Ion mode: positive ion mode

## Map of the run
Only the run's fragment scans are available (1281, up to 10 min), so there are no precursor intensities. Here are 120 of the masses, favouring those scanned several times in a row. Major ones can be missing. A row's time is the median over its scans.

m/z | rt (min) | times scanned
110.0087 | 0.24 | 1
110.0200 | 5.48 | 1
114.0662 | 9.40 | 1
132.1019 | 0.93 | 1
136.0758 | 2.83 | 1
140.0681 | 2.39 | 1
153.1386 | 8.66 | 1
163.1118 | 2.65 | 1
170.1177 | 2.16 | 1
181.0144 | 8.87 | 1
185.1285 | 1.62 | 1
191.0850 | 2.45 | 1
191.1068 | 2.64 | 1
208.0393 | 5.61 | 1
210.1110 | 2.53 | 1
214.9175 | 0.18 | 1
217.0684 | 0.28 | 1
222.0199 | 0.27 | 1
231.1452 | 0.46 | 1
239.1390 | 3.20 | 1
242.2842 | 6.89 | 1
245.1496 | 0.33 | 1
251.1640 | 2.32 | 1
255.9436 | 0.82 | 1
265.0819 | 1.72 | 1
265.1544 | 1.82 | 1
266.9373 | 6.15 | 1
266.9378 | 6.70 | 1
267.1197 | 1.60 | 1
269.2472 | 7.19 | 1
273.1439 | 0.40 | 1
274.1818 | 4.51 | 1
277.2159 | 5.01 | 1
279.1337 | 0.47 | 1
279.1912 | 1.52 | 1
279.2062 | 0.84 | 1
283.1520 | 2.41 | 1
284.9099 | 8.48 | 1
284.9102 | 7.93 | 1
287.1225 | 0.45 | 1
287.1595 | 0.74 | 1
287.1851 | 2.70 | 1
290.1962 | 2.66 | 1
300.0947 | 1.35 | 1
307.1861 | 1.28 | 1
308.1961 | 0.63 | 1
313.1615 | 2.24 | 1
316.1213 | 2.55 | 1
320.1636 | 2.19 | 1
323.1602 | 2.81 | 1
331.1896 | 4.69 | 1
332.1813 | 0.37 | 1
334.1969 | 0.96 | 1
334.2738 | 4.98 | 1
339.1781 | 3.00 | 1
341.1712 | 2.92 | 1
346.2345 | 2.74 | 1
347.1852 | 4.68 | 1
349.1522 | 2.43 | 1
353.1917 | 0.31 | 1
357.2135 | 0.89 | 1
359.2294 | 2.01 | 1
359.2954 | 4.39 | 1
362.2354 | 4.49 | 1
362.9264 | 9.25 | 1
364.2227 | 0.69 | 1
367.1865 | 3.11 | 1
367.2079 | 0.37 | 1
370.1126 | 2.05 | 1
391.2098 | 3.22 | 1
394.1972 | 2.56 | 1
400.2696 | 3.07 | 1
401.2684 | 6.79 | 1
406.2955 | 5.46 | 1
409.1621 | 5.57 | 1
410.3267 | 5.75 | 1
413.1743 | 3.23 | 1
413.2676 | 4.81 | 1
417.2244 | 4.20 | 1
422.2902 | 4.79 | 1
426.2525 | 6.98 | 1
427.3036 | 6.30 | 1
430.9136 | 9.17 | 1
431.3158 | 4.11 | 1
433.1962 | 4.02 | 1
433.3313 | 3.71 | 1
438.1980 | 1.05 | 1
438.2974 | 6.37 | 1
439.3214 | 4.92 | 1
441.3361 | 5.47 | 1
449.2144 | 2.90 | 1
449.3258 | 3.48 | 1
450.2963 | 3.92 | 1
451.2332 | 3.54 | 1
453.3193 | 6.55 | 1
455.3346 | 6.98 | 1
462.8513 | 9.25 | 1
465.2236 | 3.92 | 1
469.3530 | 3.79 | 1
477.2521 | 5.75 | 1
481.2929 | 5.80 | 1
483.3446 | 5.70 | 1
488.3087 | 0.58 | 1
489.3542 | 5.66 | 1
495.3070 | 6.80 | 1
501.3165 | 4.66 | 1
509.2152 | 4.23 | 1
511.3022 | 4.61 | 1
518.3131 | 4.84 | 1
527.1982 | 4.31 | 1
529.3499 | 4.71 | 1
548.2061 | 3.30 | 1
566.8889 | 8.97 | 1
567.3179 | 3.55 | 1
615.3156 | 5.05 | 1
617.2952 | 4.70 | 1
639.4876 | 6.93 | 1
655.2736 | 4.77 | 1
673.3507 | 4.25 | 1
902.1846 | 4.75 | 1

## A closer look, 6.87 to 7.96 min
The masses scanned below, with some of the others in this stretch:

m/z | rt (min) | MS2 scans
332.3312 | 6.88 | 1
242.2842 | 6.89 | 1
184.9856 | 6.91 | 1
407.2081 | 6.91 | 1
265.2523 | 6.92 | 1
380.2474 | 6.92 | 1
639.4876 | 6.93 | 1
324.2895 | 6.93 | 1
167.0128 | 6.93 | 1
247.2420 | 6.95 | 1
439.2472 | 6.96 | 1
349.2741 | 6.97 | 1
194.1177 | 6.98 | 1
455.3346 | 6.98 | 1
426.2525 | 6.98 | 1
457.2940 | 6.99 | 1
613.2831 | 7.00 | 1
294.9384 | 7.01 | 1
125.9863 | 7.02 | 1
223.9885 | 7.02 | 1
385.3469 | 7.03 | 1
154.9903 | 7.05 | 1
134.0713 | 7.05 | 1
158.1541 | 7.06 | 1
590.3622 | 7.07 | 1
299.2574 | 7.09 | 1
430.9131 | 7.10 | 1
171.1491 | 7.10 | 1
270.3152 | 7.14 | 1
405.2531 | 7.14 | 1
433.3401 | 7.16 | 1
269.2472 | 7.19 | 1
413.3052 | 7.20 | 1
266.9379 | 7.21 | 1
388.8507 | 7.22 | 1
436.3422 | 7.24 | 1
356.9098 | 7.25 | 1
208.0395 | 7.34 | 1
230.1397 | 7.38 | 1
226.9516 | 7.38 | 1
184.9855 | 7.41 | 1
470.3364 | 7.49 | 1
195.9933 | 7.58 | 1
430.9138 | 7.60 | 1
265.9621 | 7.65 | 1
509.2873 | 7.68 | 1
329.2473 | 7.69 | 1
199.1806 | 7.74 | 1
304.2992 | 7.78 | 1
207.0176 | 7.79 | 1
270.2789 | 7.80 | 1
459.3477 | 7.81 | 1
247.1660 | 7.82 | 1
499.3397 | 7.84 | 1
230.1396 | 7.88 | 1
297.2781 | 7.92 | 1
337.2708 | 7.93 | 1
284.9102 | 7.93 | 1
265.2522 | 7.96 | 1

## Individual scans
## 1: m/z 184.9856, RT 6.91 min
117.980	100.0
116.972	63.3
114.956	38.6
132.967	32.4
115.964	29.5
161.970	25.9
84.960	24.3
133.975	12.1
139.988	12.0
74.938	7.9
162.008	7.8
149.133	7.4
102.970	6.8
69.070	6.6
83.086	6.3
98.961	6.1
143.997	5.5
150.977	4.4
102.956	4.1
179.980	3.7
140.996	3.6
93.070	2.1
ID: Reads as inorganic or metal-containing ion. (p = 0.80)

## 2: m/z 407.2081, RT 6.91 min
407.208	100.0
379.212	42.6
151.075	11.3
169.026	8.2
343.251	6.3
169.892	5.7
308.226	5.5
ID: Tentative composition C23H27N4O3+. This scan alone may not settle the call. (p = 0.80).
Assigned peaks: 407.208 C23H27N4O3+ precursor; 379.212 C22H27N4O2+ (loss of CO); 151.075 C9H11O2+

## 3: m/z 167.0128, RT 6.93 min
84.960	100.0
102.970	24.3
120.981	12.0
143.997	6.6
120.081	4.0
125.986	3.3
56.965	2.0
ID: Reads as inorganic or metal-containing ion. (p = 0.80)

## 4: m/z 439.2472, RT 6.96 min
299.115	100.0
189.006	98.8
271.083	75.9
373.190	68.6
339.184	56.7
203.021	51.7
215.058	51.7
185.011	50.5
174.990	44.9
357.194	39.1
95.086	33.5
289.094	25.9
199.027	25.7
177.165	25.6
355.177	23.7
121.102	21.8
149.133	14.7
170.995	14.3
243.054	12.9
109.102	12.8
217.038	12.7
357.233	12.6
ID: Fragments with one fitting formula: 149.133 C11H17+, 109.102 C8H13+, 95.086 C7H11+. No confident formula. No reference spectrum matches.

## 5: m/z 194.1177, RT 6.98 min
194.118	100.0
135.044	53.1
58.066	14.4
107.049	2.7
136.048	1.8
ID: [M]+ of C11H16NO2; best candidate, uncertain: (4-carboxyphenyl)methyl-trimethylazanium, C[N+](C)(C)Cc1ccc(C(=O)O)cc1. (p = 0.58).
Structure candidates for C11H16NO2 [M]+, most likely first: (4-carboxyphenyl)methyl-trimethylazanium, C[N+](C)(C)Cc1ccc(C(=O)O)cc1, p=58%; (3-carboxyphenyl)methyl-trimethylazanium, C[N+](C)(C)Cc1cccc(C(=O)O)c1, p=6%; none of these, p=36%
Assigned peaks: 194.118 C11H16NO2+ precursor; 135.044 C8H7O2+ (loss of C3H9N); 107.049 C7H7O+ (loss of C4H9NO); 58.066 C3H8N+

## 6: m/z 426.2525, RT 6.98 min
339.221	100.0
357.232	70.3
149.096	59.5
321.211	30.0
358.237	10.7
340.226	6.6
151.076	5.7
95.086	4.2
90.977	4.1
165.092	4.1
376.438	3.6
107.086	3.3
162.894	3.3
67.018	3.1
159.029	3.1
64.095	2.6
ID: Fragments with one fitting formula: 151.076 C9H11O2+, 149.096 C10H13O+. Ranked ion formulas (unconfirmed): C19H42NO5P2+ 0.08. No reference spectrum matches.

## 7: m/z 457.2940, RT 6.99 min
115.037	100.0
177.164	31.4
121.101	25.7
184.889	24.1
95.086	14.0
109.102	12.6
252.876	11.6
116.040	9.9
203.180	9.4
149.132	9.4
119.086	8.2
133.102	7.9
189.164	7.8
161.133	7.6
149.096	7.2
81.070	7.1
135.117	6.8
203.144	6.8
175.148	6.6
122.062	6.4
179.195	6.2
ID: Tentative composition C28H41O5+. This scan alone may not settle the call.

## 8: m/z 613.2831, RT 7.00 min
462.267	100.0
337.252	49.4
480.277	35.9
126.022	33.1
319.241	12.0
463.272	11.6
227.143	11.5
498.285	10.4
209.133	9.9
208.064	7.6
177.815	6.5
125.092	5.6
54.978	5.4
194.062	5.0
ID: Composition C26H49N2O10S2+; not identified further. (p = 0.99). Likely class: Steroids and steroid derivatives.
Assigned peaks: 227.143 C16H19O+; 208.064 C7H14NO4S+; 126.022 C2H8NO3S+

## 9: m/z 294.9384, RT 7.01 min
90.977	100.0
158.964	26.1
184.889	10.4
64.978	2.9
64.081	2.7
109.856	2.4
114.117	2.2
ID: Reads as salt cluster ion. (p = 0.80)

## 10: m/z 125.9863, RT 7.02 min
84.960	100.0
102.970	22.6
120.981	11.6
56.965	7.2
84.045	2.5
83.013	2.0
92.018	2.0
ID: Probably not a sample metabolite as such: calcium adduct ion, CaC3H4NO2+. (p = 0.65)

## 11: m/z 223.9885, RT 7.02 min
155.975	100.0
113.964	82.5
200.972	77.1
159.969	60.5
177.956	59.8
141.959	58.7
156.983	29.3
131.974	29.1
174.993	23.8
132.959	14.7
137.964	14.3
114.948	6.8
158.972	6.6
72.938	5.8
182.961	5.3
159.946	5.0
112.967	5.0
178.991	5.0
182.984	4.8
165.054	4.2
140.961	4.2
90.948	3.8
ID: Reads as inorganic or metal-containing ion. (p = 0.80)

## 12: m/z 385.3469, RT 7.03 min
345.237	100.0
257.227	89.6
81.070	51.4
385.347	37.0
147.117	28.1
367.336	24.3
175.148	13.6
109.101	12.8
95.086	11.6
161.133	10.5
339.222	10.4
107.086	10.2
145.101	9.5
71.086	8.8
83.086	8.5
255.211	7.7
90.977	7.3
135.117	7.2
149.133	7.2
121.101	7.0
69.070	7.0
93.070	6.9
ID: Composition C27H45O+; not identified further. (p = 1.00). Likely class: Steroids and steroid derivatives.
Assigned peaks: 385.347 C27H45O+ precursor; 367.336 C27H43+ (loss of H2O); 257.227 C19H29+; 255.211 C19H27+; 175.148 C13H19+; 161.133 C12H17+; 149.133 C11H17+; 147.117 C11H15+; 145.101 C11H13+; 135.117 C10H15+; 121.101 C9H13+; 109.101 C8H13+; 107.086 C8H11+; 95.086 C7H11+; 93.070 C7H9+; 83.086 C6H11+; 81.070 C6H9+; 71.086 C5H11+; 69.070 C5H9+

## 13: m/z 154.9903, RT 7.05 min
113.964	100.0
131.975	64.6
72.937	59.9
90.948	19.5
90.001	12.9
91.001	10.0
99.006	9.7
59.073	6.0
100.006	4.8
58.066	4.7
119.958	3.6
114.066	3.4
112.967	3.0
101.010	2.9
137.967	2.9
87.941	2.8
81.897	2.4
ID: Reads as inorganic or metal-containing ion. (p = 0.80)

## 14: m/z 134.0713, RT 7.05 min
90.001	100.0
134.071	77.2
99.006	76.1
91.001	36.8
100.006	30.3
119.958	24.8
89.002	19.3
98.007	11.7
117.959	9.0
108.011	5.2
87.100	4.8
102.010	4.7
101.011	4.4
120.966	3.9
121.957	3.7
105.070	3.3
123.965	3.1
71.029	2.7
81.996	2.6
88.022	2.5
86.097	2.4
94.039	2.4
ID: Composition C7H8N3+; not identified further. This scan alone may not settle the call. Much of the strong signal is not assigned to this ion.

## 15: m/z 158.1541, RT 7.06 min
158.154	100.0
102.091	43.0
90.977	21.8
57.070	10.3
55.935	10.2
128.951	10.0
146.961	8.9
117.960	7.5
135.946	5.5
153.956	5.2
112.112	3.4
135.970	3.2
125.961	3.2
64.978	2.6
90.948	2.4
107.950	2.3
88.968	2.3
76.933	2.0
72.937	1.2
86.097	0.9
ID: Ion C9H20NO+, likely [M+H]+ of C9H19NO; structure open.

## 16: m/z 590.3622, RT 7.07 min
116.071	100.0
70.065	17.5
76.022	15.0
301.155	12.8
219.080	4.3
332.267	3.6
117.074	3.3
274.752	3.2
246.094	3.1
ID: Ion C32H52N3O5S+, likely [M+H]+ of C32H51N3O5S; structure open. (p = 0.78).
Structure candidates for C32H51N3O5S [M+H]+, most likely first: CCCCCC=CCC=CCC=CCC=CCCCCCC(=O)NCC(=O)NC(CS)C(=O)N1CCCC1C(=O)O (in silico), p=16%; none of these, p=84%
Assigned peaks: 301.155 C17H21N2O3+; 116.071 C5H10NO2+; 76.022 C2H6NS+; 70.065 C4H8N+

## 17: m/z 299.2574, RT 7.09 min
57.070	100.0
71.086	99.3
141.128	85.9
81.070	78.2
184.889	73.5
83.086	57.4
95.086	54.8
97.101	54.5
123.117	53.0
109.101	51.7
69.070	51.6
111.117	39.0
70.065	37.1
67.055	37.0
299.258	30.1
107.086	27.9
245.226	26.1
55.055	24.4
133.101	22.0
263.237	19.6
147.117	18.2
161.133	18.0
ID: Neutral losses: 2 H2O to 263.237, 3 H2O to 245.226. Fragments with one fitting formula: 141.128 C9H17O+, 123.117 C9H15+, 111.117 C8H15+, 109.101 C8H13+, 97.101 C7H13+, 95.086 C7H11+, 83.086 C6H11+, 81.070 C6H9+, 71.086 C5H11+, 70.065 C4H8N+, 69.070 C5H9+, 67.055 C5H7+, 57.070 C4H9+, 55.055 C4H7+. No confident formula. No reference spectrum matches.

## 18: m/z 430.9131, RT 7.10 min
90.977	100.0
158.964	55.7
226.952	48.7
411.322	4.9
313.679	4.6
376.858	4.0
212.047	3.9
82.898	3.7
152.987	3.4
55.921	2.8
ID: Reads as salt cluster ion. (p = 0.84)

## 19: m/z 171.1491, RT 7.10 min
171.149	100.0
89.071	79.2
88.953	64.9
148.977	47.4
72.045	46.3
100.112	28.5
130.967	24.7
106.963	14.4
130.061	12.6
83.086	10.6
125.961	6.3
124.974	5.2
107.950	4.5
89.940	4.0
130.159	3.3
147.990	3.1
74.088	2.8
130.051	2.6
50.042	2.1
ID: Ion C9H19N2O+, likely [M+H]+ of C9H18N2O; structure open. (p = 0.89).
Structure candidates for C9H18N2O [M+H]+, most likely first: 3-Cyclohexyl-1,1-dimethylurea, CN(C)C(=O)NC1CCCCC1, p=32%; 1-Cyclohexyl-3-ethylurea, CCNC(=O)NC1CCCCC1, p=4%; none of these, p=64%
Assigned peaks: 171.149 C9H19N2O+ precursor; 100.112 C6H14N+ (loss of C3H5NO); 89.071 C3H9N2O+ (loss of C6H10); 83.086 C6H11+ (loss of C3H8N2O); 72.045 C3H6NO+ (loss of C6H13N)

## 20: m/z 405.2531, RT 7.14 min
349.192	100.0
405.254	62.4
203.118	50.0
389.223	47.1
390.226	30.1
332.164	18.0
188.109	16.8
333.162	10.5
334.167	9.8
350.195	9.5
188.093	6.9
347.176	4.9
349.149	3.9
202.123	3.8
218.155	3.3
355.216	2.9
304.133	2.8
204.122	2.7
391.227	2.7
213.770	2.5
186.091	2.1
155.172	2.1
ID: Tentative composition C26H33N2O2+. (p = 0.74).
Assigned peaks: 405.254 C26H33N2O2+ precursor; 389.223 C25H29N2O2+ (loss of CH4); 349.192 C22H25N2O2+ (loss of C4H8); 347.176 C22H23N2O2+ (loss of C4H10); 332.164 C22H22NO2+ (loss of C4H11N); 203.118 C12H15N2O+

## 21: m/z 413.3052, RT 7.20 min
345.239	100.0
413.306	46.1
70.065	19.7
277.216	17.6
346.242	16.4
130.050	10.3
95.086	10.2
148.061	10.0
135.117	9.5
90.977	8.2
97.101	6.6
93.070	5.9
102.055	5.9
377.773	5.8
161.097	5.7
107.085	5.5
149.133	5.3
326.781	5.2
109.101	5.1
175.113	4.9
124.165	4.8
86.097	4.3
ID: Fragments with one fitting formula: 149.133 C11H17+, 148.061 C5H10NO4+, 135.117 C10H15+, 130.050 C5H8NO3+, 109.101 C8H13+, 107.085 C8H11+, 102.055 C4H8NO2+, 97.101 C7H13+, 95.086 C7H11+, 93.070 C7H9+, 70.065 C4H8N+. No confident formula. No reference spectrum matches.

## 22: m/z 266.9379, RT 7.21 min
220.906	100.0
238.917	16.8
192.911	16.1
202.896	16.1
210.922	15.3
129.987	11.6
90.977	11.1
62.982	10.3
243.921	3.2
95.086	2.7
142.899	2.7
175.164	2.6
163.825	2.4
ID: Reads as inorganic or metal-containing ion. (p = 0.80)

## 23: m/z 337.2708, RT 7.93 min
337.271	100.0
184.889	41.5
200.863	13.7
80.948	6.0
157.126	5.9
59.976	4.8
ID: Composition C19H38NaO3+; not identified further. This ion alone may not settle the call.

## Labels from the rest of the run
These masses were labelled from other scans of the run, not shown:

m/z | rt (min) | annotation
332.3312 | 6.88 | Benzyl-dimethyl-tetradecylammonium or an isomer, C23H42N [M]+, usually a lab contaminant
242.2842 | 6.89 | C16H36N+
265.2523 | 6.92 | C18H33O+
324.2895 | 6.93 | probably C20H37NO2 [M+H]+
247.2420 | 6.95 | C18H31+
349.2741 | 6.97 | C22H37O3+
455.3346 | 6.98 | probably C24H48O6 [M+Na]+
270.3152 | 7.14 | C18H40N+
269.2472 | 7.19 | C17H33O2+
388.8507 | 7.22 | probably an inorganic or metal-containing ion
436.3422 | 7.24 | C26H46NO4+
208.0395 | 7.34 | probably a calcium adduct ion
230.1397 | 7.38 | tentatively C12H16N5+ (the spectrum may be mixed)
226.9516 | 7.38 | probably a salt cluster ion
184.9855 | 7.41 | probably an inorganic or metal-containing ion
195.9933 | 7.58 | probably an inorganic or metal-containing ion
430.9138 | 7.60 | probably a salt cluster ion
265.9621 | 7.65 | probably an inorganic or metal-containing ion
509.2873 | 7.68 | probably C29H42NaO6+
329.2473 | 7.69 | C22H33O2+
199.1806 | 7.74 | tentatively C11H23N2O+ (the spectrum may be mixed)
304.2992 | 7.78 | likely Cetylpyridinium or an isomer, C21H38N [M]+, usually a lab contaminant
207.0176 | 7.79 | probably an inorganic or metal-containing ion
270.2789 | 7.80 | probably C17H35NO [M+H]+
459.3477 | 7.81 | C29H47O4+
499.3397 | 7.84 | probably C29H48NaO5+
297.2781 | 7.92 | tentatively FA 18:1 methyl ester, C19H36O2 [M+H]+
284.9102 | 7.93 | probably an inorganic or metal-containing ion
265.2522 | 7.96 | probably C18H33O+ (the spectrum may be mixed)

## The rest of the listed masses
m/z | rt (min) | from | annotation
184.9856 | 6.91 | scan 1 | probably an inorganic or metal-containing ion
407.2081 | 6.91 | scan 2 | tentatively C23H27N4O3+
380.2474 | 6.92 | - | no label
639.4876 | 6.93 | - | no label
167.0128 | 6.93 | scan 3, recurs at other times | probably an inorganic or metal-containing ion (perhaps background, or a peak's tail)
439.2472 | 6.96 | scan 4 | no label
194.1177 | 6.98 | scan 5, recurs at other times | tentatively (4-carboxyphenyl)methyl-trimethylazanium, C11H16NO2 [M]+, usually a lab contaminant (perhaps background, or a peak's tail)
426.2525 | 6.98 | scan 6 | no label
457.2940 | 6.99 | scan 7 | tentatively C28H41O5+
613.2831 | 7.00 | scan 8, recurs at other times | C26H49N2O10S2+ (perhaps background, or a peak's tail)
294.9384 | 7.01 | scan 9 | probably a salt cluster ion
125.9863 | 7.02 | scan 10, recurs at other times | probably a calcium adduct ion (perhaps background, or a peak's tail)
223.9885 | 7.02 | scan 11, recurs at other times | probably an inorganic or metal-containing ion (perhaps background, or a peak's tail)
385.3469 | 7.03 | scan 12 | C27H45O+
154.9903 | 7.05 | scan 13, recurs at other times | probably an inorganic or metal-containing ion (perhaps background, or a peak's tail)
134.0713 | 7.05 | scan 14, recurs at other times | probably C7H8N3+ (the spectrum may be mixed) (perhaps background, or a peak's tail)
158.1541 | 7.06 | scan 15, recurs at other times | probably C9H19NO [M+H]+ (perhaps background, or a peak's tail)
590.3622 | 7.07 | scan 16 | probably C32H51N3O5S [M+H]+
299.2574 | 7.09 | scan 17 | no label
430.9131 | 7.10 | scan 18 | probably a salt cluster ion
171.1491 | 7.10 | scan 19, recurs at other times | probably C9H18N2O [M+H]+ (perhaps background, or a peak's tail)
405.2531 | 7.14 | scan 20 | tentatively C26H33N2O2+
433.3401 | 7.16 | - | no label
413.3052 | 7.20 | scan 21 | no label
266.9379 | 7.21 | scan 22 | probably an inorganic or metal-containing ion
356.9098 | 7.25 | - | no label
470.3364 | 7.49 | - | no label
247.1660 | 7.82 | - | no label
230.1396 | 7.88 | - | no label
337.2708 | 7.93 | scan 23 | probably C19H38NaO3+